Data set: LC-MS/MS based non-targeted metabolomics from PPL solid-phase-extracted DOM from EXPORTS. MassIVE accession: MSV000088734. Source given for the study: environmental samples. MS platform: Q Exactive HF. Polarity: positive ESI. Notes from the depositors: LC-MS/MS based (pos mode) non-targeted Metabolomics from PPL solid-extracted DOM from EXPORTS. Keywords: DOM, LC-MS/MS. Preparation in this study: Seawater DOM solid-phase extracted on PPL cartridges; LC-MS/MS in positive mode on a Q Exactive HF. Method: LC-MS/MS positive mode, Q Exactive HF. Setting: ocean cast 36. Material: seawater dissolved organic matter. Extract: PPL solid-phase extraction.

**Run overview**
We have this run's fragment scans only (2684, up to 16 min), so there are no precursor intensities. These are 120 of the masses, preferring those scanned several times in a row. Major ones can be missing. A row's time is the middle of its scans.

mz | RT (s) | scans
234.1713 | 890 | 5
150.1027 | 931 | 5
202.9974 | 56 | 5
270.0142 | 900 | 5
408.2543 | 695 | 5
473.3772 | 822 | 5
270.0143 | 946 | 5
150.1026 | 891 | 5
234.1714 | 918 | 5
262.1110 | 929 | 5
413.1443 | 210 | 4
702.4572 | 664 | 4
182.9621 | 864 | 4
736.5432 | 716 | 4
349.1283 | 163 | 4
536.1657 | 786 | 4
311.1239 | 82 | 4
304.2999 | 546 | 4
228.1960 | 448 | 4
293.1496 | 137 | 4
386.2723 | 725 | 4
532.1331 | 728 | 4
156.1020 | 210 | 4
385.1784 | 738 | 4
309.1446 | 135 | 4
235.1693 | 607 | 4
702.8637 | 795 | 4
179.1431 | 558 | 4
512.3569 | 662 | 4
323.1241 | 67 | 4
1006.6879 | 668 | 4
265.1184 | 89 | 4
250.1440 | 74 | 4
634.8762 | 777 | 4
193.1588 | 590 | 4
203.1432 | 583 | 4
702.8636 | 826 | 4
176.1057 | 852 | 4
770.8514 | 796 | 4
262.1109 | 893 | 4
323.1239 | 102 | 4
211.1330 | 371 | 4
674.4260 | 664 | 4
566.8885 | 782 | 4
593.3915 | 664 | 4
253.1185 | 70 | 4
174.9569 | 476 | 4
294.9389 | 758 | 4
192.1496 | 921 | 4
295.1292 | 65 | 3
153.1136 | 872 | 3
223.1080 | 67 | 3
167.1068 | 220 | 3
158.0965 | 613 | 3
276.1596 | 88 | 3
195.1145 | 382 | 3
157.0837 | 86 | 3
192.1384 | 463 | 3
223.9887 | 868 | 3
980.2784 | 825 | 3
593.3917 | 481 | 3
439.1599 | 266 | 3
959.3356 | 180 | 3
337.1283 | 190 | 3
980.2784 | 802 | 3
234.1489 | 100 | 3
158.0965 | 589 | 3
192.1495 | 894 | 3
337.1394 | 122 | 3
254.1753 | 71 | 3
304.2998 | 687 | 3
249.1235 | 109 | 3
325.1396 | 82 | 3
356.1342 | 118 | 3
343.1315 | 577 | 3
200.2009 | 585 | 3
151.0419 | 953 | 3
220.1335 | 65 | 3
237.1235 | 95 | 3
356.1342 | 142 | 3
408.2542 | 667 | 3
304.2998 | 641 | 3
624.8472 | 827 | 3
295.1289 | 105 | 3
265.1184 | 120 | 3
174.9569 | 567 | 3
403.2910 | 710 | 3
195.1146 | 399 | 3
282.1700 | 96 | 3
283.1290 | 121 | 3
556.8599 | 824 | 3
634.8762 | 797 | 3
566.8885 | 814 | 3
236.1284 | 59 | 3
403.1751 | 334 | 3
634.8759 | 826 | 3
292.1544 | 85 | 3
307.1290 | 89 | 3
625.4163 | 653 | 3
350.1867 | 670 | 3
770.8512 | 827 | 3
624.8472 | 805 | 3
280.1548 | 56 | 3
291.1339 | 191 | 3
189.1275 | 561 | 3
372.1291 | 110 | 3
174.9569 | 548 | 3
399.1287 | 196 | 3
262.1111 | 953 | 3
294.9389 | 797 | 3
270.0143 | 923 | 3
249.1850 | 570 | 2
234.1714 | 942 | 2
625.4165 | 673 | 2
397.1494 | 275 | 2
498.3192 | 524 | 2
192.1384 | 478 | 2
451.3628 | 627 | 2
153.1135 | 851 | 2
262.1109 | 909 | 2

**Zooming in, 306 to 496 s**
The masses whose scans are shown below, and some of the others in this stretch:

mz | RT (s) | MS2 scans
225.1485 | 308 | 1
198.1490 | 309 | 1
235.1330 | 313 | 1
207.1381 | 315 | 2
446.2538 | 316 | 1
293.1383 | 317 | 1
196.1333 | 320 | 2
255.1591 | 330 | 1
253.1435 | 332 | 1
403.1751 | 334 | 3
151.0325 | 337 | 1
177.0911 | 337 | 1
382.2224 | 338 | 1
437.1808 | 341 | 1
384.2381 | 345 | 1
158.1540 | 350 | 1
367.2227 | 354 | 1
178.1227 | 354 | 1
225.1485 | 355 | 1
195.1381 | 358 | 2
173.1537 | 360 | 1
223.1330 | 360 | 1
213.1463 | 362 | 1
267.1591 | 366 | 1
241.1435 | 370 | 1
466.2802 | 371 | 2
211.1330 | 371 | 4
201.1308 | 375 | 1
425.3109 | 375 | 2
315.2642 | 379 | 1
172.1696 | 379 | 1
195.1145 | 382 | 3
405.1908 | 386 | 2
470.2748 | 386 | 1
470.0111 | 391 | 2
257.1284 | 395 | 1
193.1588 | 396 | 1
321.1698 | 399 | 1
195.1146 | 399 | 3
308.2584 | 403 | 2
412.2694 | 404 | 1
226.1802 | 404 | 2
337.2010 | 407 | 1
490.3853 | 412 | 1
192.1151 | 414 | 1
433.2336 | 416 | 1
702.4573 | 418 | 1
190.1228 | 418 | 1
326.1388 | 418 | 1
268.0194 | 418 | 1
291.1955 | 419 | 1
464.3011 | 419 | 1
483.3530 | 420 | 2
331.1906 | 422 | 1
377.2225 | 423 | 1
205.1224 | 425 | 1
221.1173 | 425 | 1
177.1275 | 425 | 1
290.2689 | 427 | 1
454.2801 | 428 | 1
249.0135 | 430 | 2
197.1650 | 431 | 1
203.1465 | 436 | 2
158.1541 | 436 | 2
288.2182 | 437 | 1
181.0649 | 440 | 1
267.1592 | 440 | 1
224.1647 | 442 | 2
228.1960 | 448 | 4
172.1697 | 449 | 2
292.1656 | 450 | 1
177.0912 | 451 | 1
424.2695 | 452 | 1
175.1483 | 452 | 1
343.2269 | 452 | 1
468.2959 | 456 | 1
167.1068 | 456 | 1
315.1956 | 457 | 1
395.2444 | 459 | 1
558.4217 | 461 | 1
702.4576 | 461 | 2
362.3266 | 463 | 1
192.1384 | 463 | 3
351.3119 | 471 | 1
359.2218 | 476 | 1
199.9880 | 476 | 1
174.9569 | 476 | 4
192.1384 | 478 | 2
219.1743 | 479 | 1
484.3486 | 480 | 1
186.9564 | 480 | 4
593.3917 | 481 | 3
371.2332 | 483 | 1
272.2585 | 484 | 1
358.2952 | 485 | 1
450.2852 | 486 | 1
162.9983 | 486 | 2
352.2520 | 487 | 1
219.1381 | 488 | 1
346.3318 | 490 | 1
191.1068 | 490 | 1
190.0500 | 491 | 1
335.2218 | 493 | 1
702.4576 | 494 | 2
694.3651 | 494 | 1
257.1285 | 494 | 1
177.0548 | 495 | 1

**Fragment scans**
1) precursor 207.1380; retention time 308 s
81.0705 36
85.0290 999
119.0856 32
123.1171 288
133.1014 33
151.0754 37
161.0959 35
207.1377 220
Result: The ion is C13H19O2+. (p = 1.00).
Assigned peaks:
- m/z 207.1377 C13H19O2+ (precursor)
- m/z 123.1171 C9H15+
- m/z 85.0290 C4H5O2+

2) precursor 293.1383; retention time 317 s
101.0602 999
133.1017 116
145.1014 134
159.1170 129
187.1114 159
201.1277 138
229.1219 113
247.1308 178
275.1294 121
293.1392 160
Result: The ion is C16H21O5+. (p = 0.99).
Assigned peaks:
- m/z 293.1392 C16H21O5+ (precursor)
- m/z 275.1294 C16H19O4+
- m/z 201.1277 C14H17O+
- m/z 187.1114 C13H15O+
- m/z 159.1170 C12H15+
- m/z 145.1014 C11H13+
- m/z 133.1017 C10H13+
- m/z 101.0602 C5H9O2+

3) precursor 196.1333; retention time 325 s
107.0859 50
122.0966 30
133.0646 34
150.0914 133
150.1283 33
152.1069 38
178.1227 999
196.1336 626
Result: The ion is C11H18NO2+. (p = 1.00).
Assigned peaks:
- m/z 196.1336 C11H18NO2+ (precursor)
- m/z 178.1227 C11H16NO+
- m/z 150.0914 C9H12NO+
- m/z 107.0859 C8H11+

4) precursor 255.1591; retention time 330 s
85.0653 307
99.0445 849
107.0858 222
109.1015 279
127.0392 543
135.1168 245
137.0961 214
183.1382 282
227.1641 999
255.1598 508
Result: Tentative composition C14H23O4+. (p = 0.89).
Assigned peaks:
- m/z 255.1598 C14H23O4+ (precursor)
- m/z 227.1641 C13H23O3+
- m/z 183.1382 C11H19O2+
- m/z 137.0961 C9H13O+
- m/z 135.1168 C10H15+
- m/z 127.0392 C6H7O3+
- m/z 109.1015 C8H13+
- m/z 107.0858 C8H11+
- m/z 99.0445 C5H7O2+
- m/z 85.0653 C5H9O+

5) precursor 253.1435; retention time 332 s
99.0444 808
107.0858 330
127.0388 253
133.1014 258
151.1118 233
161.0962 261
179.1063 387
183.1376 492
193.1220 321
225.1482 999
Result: The ion is C14H21O4+. (p = 1.00).
Assigned peaks:
- m/z 193.1220 C12H17O2+
- m/z 183.1376 C11H19O2+
- m/z 179.1063 C11H15O2+
- m/z 161.0962 C11H13O+
- m/z 151.1118 C10H15O+
- m/z 133.1014 C10H13+
- m/z 127.0388 C6H7O3+
- m/z 107.0858 C8H11+
- m/z 99.0444 C5H7O2+

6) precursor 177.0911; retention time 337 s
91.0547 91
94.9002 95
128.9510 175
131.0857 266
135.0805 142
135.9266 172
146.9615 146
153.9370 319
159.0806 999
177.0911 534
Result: C11H13O2+; most likely C11H12O2 as [M+H]+. No structure assigned. (p = 0.84).
Assigned peaks:
- m/z 177.0911 C11H13O2+ (precursor)
- m/z 159.0806 C11H11O+
- m/z 135.0805 C9H11O+
- m/z 131.0857 C10H11+
- m/z 91.0547 C7H7+

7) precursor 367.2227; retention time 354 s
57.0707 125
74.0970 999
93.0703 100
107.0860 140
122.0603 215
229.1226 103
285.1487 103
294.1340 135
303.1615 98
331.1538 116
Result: Fragments with one fitting formula: 122.0603 C7H8NO+, 107.0860 C8H11+, 93.0703 C7H9+, 74.0970 C4H12N+. Candidate ion formulas, none certain: C19H31N2O5+, score 0.36. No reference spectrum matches.

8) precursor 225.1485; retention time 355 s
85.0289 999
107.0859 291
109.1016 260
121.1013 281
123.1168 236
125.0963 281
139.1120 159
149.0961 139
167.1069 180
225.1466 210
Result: The ion is C13H21O3+. (p = 1.00).
Assigned peaks:
- m/z 225.1466 C13H21O3+ (precursor)
- m/z 167.1069 C10H15O2+
- m/z 149.0961 C10H13O+
- m/z 139.1120 C9H15O+
- m/z 125.0963 C8H13O+
- m/z 123.1168 C9H15+
- m/z 121.1013 C9H13+
- m/z 109.1016 C8H13+
- m/z 107.0859 C8H11+
- m/z 85.0289 C4H5O2+

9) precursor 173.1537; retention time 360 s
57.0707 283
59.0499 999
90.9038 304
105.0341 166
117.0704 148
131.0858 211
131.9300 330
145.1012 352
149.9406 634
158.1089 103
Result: The ion is C10H21O2+. Another ion of the same compound would help confirm this.

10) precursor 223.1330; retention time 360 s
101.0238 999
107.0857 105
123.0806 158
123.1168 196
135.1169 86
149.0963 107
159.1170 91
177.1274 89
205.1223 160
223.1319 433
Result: The ion is C13H19O3+. (p = 1.00).
Assigned peaks:
- m/z 223.1319 C13H19O3+ (precursor)
- m/z 205.1223 C13H17O2+
- m/z 177.1274 C12H17O+
- m/z 159.1170 C12H15+
- m/z 149.0963 C10H13O+
- m/z 135.1169 C10H15+
- m/z 123.1168 C9H15+
- m/z 123.0806 C8H11O+
- m/z 107.0857 C8H11+
- m/z 101.0238 C4H5O3+

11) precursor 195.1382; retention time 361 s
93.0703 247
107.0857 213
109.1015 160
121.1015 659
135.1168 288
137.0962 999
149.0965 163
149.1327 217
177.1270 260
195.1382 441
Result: The ion is C12H19O2+. (p = 1.00).
Assigned peaks:
- m/z 195.1382 C12H19O2+ (precursor)
- m/z 177.1270 C12H17O+
- m/z 149.1327 C11H17+
- m/z 149.0965 C10H13O+
- m/z 137.0962 C9H13O+
- m/z 135.1168 C10H15+
- m/z 121.1015 C9H13+
- m/z 109.1015 C8H13+
- m/z 107.0857 C8H11+
- m/z 93.0703 C7H9+

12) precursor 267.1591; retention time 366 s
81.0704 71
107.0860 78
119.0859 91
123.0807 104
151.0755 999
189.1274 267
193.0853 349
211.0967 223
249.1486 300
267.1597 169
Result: C15H23O4+; most likely C15H22O4 as [M+H]+. No structure assigned. (p = 0.79).
Assigned peaks:
- m/z 267.1597 C15H23O4+ (precursor)
- m/z 249.1486 C15H21O3+
- m/z 211.0967 C11H15O4+
- m/z 189.1274 C13H17O+
- m/z 151.0755 C9H11O2+
- m/z 123.0807 C8H11O+
- m/z 119.0859 C9H11+
- m/z 107.0860 C8H11+
- m/z 81.0704 C6H9+

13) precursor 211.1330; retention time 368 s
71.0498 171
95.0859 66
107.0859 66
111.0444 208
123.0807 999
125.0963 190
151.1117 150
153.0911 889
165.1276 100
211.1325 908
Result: The ion is C12H19O3+. (p = 1.00).
Assigned peaks:
- m/z 211.1325 C12H19O3+ (precursor)
- m/z 165.1276 C11H17O+
- m/z 153.0911 C9H13O2+
- m/z 151.1117 C10H15O+
- m/z 125.0963 C8H13O+
- m/z 123.0807 C8H11O+
- m/z 111.0444 C6H7O2+
- m/z 107.0859 C8H11+
- m/z 95.0859 C7H11+
- m/z 71.0498 C4H7O+

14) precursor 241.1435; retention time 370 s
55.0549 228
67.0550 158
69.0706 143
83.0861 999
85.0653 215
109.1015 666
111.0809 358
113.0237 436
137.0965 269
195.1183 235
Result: The ion is C13H21O4+. (p = 1.00).
Assigned peaks:
- m/z 137.0965 C9H13O+
- m/z 113.0237 C5H5O3+
- m/z 111.0809 C7H11O+
- m/z 109.1015 C8H13+
- m/z 85.0653 C5H9O+
- m/z 83.0861 C6H11+
- m/z 69.0706 C5H9+
- m/z 67.0550 C5H7+
- m/z 55.0549 C4H7+

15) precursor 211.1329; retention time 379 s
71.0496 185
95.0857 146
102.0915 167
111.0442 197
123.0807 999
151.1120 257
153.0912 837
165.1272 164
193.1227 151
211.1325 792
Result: The ion is C12H19O3+. (p = 1.00).
Assigned peaks:
- m/z 211.1325 C12H19O3+ (precursor)
- m/z 193.1227 C12H17O2+
- m/z 165.1272 C11H17O+
- m/z 153.0912 C9H13O2+
- m/z 151.1120 C10H15O+
- m/z 123.0807 C8H11O+
- m/z 111.0442 C6H7O2+
- m/z 95.0857 C7H11+
- m/z 71.0496 C4H7O+

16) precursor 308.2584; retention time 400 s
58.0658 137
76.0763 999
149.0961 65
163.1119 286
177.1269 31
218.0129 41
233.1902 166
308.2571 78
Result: C19H34NO2+; most likely C19H33NO2 as [M+H]+. No structure assigned. (p = 0.89).
Assigned peaks:
- m/z 308.2571 C19H34NO2+ (precursor)
- m/z 233.1902 C16H25O+
- m/z 163.1119 C11H15O+
- m/z 149.0961 C10H13O+
- m/z 76.0763 C3H10NO+
- m/z 58.0658 C3H8N+

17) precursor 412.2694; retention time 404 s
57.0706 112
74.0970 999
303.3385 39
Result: Tentative composition C22H38NO6+. (p = 0.55).
Assigned peaks:
- m/z 74.0970 C4H12N+
- m/z 57.0706 C4H9+

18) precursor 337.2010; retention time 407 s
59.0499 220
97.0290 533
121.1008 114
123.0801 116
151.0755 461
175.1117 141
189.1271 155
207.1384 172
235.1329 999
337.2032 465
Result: C19H29O5+; most likely C19H28O5 as [M+H]+. No structure assigned. (p = 0.79).
Assigned peaks:
- m/z 337.2032 C19H29O5+ (precursor)
- m/z 235.1329 C14H19O3+
- m/z 207.1384 C13H19O2+
- m/z 189.1271 C13H17O+
- m/z 175.1117 C12H15O+
- m/z 151.0755 C9H11O2+
- m/z 123.0801 C8H11O+
- m/z 121.1008 C9H13+
- m/z 97.0290 C5H5O2+
- m/z 59.0499 C3H7O+

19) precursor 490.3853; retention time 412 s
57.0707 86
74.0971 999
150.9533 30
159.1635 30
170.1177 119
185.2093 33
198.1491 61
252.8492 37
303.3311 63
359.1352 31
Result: Fragments with one fitting formula: 170.1177 C9H16NO2+, 74.0971 C4H12N+. Candidate ion formulas, none certain: C25H52N3O6+, score 0.10. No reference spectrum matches.

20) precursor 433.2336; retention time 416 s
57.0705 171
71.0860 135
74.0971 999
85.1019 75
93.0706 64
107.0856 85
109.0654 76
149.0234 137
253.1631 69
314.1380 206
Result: Candidate ion formulas, none certain: C23H33N2O6+, score 0.58. If C23H33N2O6+: assigned product ions: 149.0234 C8H5O3+, 109.0654 C7H9O+, 107.0856 C8H11+, 93.0706 C7H9+, 85.1019 C6H13+, 74.0971 C4H12N+, 71.0860 C5H11+, 57.0705 C4H9+. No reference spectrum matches.

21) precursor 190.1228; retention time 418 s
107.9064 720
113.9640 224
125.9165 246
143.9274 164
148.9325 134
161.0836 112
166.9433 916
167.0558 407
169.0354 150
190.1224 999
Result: Tentative composition C12H16NO+. Another ion of the same compound would help confirm this. Some main peaks are unassigned, so the spectrum may be mixed.

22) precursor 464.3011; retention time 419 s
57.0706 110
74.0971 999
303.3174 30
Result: Tentative composition C26H42NO6+. (p = 0.75).
Assigned peaks:
- m/z 74.0971 C4H12N+
- m/z 57.0706 C4H9+

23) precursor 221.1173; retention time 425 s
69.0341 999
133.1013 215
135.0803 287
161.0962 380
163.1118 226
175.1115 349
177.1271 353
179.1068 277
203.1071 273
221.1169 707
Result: C13H17O3+; most likely C13H16O3 as [M+H]+. No structure assigned. (p = 0.70).
Assigned peaks:
- m/z 221.1169 C13H17O3+ (precursor)
- m/z 203.1071 C13H15O2+
- m/z 179.1068 C11H15O2+
- m/z 177.1271 C12H17O+
- m/z 175.1115 C12H15O+
- m/z 163.1118 C11H15O+
- m/z 161.0962 C11H13O+
- m/z 135.0803 C9H11O+
- m/z 133.1013 C10H13+
- m/z 69.0341 C4H5O+

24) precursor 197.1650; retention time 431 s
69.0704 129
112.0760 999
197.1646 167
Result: Likely di(piperidin-1-yl)methanone, O=C(N1CCCCC1)N1CCCCC1 (C11H20N2O, [M+H]+). (p = 0.71).
Ranked candidates for C11H20N2O [M+H]+:
- di(piperidin-1-yl)methanone, O=C(N1CCCCC1)N1CCCCC1: 71%
- something else: 29%
Assigned peaks:
- m/z 197.1646 C11H21N2O+ (precursor)
- m/z 112.0760 C6H10NO+ from *C(=O)N1CCCCC1
- m/z 69.0704 C5H9+

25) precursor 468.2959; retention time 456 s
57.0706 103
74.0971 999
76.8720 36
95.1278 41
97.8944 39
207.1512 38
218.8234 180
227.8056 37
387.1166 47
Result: Fragments with one fitting formula: 74.0971 C4H12N+. Candidate ion formulas, none certain: C25H42NO7+, score 0.11. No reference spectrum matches.

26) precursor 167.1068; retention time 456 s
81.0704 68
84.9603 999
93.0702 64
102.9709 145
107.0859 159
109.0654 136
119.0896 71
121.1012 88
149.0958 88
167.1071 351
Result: C10H15O2+; most likely C10H14O2 as [M+H]+. No structure assigned. Some main peaks are unassigned, so the spectrum may be mixed.

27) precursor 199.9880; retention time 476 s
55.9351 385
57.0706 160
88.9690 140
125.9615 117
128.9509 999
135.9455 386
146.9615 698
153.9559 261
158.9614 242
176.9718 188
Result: Likely inorganic or metal-containing ion. (p = 0.80)

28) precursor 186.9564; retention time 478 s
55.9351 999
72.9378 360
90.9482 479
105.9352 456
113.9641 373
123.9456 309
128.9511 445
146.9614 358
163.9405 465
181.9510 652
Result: Likely inorganic or metal-containing ion. (p = 0.80)

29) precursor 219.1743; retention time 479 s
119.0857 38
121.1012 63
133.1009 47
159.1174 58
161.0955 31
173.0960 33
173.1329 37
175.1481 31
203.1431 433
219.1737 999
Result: Tentatively 3,5-Di-tert-butyl-4-hydroxybenzyl alcohol, CC(C)(C)c1cc(CO)cc(C(C)(C)C)c1O or a related isomer (C15H24O2, [M+H-H2O]+). (p = 0.55).
Ranked candidates for C15H24O2 [M+H-H2O]+:
- 3,5-Di-tert-butyl-4-hydroxybenzyl alcohol, CC(C)(C)c1cc(CO)cc(C(C)(C)C)c1O: 31%
- 2,6-di-tert-butyl-4-methoxyphenol, COc1cc(C(C)(C)C)c(O)c(C(C)(C)C)c1: 3%
- something else: 66%
Assigned peaks:
- m/z 219.1737 C15H23O+ (precursor)
- m/z 203.1431 C14H19O+
- m/z 175.1481 C13H19+
- m/z 173.1329 C13H17+
- m/z 159.1174 C12H15+
- m/z 133.1009 C10H13+
- m/z 121.1012 C9H13+
- m/z 119.0857 C9H11+

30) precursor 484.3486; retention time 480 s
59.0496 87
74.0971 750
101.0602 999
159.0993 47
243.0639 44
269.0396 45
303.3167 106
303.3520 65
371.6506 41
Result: The ion is C23H50NO9+. A better scan would help confirm this. (p = 0.97).
Assigned peaks:
- m/z 101.0602 C5H9O2+
- m/z 59.0496 C3H7O+

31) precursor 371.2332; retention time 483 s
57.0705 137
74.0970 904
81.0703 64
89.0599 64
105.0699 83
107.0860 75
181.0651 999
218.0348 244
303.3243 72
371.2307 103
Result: Tentative composition C22H31N2O3+. (p = 0.76).
Assigned peaks:
- m/z 371.2307 C22H31N2O3+ (precursor)
- m/z 181.0651 C13H9O+
- m/z 107.0860 C8H11+
- m/z 105.0699 C8H9+
- m/z 81.0703 C6H9+
- m/z 74.0970 C4H12N+
- m/z 57.0705 C4H9+

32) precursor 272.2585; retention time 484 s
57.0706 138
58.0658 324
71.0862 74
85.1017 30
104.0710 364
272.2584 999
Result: Likely 2-(Dodecyldimethylammonio)acetate, CCCCCCCCCCCC[N+](C)(C)CC(=O)[O-] or a close isomer (C16H33NO2, [M+H]+). (p = 0.82).
Assigned peaks:
- m/z 272.2584 C16H34NO2+ (precursor)
- m/z 104.0710 C4H10NO2+
- m/z 85.1017 C6H13+
- m/z 71.0862 C5H11+
- m/z 58.0658 C3H8N+
- m/z 57.0706 C4H9+

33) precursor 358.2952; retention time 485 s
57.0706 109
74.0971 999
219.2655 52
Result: Tentative composition C20H40NO4+. (p = 0.69).
Assigned peaks:
- m/z 74.0971 C4H12N+
- m/z 57.0706 C4H9+

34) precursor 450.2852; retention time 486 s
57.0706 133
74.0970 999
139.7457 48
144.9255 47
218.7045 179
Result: Tentative composition C25H40NO6+. A better scan would help confirm this. (p = 0.70).
Assigned peaks:
- m/z 74.0970 C4H12N+
- m/z 57.0706 C4H9+

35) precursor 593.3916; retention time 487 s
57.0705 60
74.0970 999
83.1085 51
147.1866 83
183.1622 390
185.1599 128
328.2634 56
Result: Fragments with one fitting formula: 74.0970 C4H12N+, 57.0705 C4H9+. No confident formula. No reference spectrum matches.

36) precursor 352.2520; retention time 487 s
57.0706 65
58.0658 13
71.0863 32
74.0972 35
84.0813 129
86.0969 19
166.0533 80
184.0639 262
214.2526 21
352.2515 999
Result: The ion is C17H38NO4S+. (p = 0.99).
Assigned peaks:
- m/z 352.2515 C17H38NO4S+ (precursor)
- m/z 184.0639 C5H14NO4S+
- m/z 166.0533 C5H12NO3S+
- m/z 86.0969 C5H12N+
- m/z 84.0813 C5H10N+
- m/z 74.0972 C4H12N+
- m/z 71.0863 C5H11+
- m/z 58.0658 C3H8N+
- m/z 57.0706 C4H9+

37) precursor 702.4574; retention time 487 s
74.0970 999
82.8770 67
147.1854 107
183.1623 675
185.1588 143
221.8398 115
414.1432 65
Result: Fragments with one fitting formula: 74.0970 C4H12N+. Candidate ion formulas, none certain: C40H64NO9+, score 0.29. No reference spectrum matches.

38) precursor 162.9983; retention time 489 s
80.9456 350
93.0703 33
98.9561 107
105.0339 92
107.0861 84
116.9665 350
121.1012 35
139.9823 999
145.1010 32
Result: Likely inorganic or metal-containing ion. A better scan would help confirm this. (p = 0.78)

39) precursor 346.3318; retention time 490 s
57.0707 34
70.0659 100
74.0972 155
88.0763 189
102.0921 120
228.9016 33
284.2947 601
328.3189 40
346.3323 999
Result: The ion is C20H44NO3+.

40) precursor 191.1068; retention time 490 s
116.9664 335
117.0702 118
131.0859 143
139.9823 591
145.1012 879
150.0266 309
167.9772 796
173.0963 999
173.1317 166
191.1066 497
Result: The ion is C12H15O2+.

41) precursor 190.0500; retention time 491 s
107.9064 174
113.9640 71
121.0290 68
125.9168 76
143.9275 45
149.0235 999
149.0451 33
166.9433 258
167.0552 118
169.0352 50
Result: Tentative composition C10H8NO3+. (p = 0.52).
Assigned peaks:
- m/z 149.0235 C8H5O3+
- m/z 121.0290 C7H5O2+

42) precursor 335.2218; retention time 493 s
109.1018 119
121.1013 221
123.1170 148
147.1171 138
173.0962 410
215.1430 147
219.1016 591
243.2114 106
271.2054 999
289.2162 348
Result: C20H31O4+; most likely C20H30O4 as [M+H]+. No structure assigned. (p = 0.86).
Assigned peaks:
- m/z 243.2114 C18H27+
- m/z 219.1016 C13H15O3+
- m/z 215.1430 C15H19O+
- m/z 173.0962 C12H13O+
- m/z 147.1171 C11H15+
- m/z 123.1170 C9H15+
- m/z 121.1013 C9H13+
- m/z 109.1018 C8H13+

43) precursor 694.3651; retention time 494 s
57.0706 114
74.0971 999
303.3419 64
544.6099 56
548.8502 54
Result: Fragments with one fitting formula: 74.0971 C4H12N+. Candidate ion formulas, none certain: C32H56NO15+, score 0.30. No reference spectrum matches.

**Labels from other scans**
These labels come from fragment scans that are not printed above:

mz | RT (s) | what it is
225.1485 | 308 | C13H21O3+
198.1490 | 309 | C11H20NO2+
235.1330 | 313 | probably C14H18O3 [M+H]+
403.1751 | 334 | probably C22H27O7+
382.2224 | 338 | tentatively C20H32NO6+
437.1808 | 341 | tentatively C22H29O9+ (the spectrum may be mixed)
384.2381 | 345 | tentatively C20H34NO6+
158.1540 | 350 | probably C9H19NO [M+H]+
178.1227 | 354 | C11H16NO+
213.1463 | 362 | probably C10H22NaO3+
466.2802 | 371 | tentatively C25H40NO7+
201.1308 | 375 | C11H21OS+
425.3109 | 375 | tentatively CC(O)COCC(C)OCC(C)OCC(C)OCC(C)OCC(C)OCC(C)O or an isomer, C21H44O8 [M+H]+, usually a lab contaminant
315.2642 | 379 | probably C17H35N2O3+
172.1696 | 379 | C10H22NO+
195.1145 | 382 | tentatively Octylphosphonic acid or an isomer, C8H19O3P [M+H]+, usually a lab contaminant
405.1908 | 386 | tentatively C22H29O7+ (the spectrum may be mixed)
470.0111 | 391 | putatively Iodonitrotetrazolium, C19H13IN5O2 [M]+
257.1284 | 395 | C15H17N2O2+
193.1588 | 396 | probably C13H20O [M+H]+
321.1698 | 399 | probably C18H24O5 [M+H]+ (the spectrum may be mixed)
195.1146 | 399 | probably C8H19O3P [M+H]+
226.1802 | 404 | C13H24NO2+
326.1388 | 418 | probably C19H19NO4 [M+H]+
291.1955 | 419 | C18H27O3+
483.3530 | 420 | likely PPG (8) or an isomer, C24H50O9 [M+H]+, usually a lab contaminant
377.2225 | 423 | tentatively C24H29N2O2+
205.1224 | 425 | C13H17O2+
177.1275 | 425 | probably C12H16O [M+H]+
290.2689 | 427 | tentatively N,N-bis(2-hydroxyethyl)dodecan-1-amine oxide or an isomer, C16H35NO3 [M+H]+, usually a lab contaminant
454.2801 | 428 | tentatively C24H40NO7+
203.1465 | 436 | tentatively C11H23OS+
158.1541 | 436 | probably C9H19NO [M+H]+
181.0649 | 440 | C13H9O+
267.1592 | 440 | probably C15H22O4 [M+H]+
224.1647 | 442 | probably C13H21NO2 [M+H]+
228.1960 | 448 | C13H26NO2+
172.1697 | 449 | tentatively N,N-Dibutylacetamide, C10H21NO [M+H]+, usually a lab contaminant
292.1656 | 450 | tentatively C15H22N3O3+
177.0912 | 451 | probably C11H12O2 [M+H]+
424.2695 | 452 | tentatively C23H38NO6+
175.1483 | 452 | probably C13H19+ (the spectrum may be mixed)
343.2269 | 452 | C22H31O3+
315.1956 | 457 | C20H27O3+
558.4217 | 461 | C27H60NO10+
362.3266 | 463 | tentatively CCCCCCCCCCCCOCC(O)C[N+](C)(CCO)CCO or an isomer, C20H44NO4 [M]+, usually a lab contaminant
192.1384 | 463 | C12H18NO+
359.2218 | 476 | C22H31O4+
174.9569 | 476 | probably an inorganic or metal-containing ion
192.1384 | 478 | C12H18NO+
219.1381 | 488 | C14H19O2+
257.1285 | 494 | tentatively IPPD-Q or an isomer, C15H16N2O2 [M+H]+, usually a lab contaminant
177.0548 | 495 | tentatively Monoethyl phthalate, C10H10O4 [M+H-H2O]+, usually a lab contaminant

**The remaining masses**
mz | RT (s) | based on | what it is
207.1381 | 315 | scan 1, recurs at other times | C13H19O2+ (perhaps background, or a peak's tail)
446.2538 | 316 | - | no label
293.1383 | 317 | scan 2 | C16H21O5+
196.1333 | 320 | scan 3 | C11H18NO2+
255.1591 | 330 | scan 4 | tentatively C14H23O4+
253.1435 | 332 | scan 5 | C14H21O4+
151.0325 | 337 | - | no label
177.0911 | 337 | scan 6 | probably C11H12O2 [M+H]+
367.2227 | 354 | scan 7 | no label
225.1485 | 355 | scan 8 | C13H21O3+
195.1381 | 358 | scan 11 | C12H19O2+
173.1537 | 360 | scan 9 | probably C10H21O2+
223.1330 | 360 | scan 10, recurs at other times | C13H19O3+ (perhaps background, or a peak's tail)
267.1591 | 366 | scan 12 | probably C15H22O4 [M+H]+
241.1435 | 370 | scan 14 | C13H21O4+
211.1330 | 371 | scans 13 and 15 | C12H19O3+
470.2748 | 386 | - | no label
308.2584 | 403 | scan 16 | probably C19H33NO2 [M+H]+
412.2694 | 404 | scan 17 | tentatively C22H38NO6+
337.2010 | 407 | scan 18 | probably C19H28O5 [M+H]+
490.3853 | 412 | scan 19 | no label
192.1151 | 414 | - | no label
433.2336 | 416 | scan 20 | no label
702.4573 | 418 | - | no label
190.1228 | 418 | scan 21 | tentatively C12H16NO+ (the spectrum may be mixed)
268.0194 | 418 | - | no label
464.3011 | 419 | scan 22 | tentatively C26H42NO6+
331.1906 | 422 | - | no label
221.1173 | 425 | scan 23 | probably C13H16O3 [M+H]+
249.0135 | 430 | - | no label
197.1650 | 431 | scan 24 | likely di(piperidin-1-yl)methanone, C11H20N2O [M+H]+, usually a lab contaminant
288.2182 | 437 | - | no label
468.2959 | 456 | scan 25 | no label
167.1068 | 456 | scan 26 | probably C10H14O2 [M+H]+ (the spectrum may be mixed)
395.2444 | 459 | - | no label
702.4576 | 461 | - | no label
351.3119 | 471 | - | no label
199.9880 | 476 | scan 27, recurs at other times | probably an inorganic or metal-containing ion (perhaps background, or a peak's tail)
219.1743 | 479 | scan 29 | tentatively 3,5-Di-tert-butyl-4-hydroxybenzyl alcohol or an isomer, C15H24O2 [M+H-H2O]+, usually a lab contaminant
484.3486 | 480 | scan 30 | probably C23H50NO9+
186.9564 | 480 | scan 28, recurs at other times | probably an inorganic or metal-containing ion (perhaps background, or a peak's tail)
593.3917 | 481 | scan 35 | no label
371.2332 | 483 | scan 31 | tentatively C22H31N2O3+
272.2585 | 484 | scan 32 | likely 2-(Dodecyldimethylammonio)acetate or an isomer, C16H33NO2 [M+H]+, usually a lab contaminant
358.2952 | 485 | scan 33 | tentatively C20H40NO4+
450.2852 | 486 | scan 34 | tentatively C25H40NO6+
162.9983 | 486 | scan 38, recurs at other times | probably an inorganic or metal-containing ion (perhaps background, or a peak's tail)
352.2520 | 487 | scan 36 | C17H38NO4S+
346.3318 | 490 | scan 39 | probably C20H44NO3+
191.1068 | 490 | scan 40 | probably C12H15O2+
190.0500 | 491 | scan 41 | tentatively C10H8NO3+
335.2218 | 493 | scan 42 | probably C20H30O4 [M+H]+
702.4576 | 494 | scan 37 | no label
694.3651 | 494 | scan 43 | no label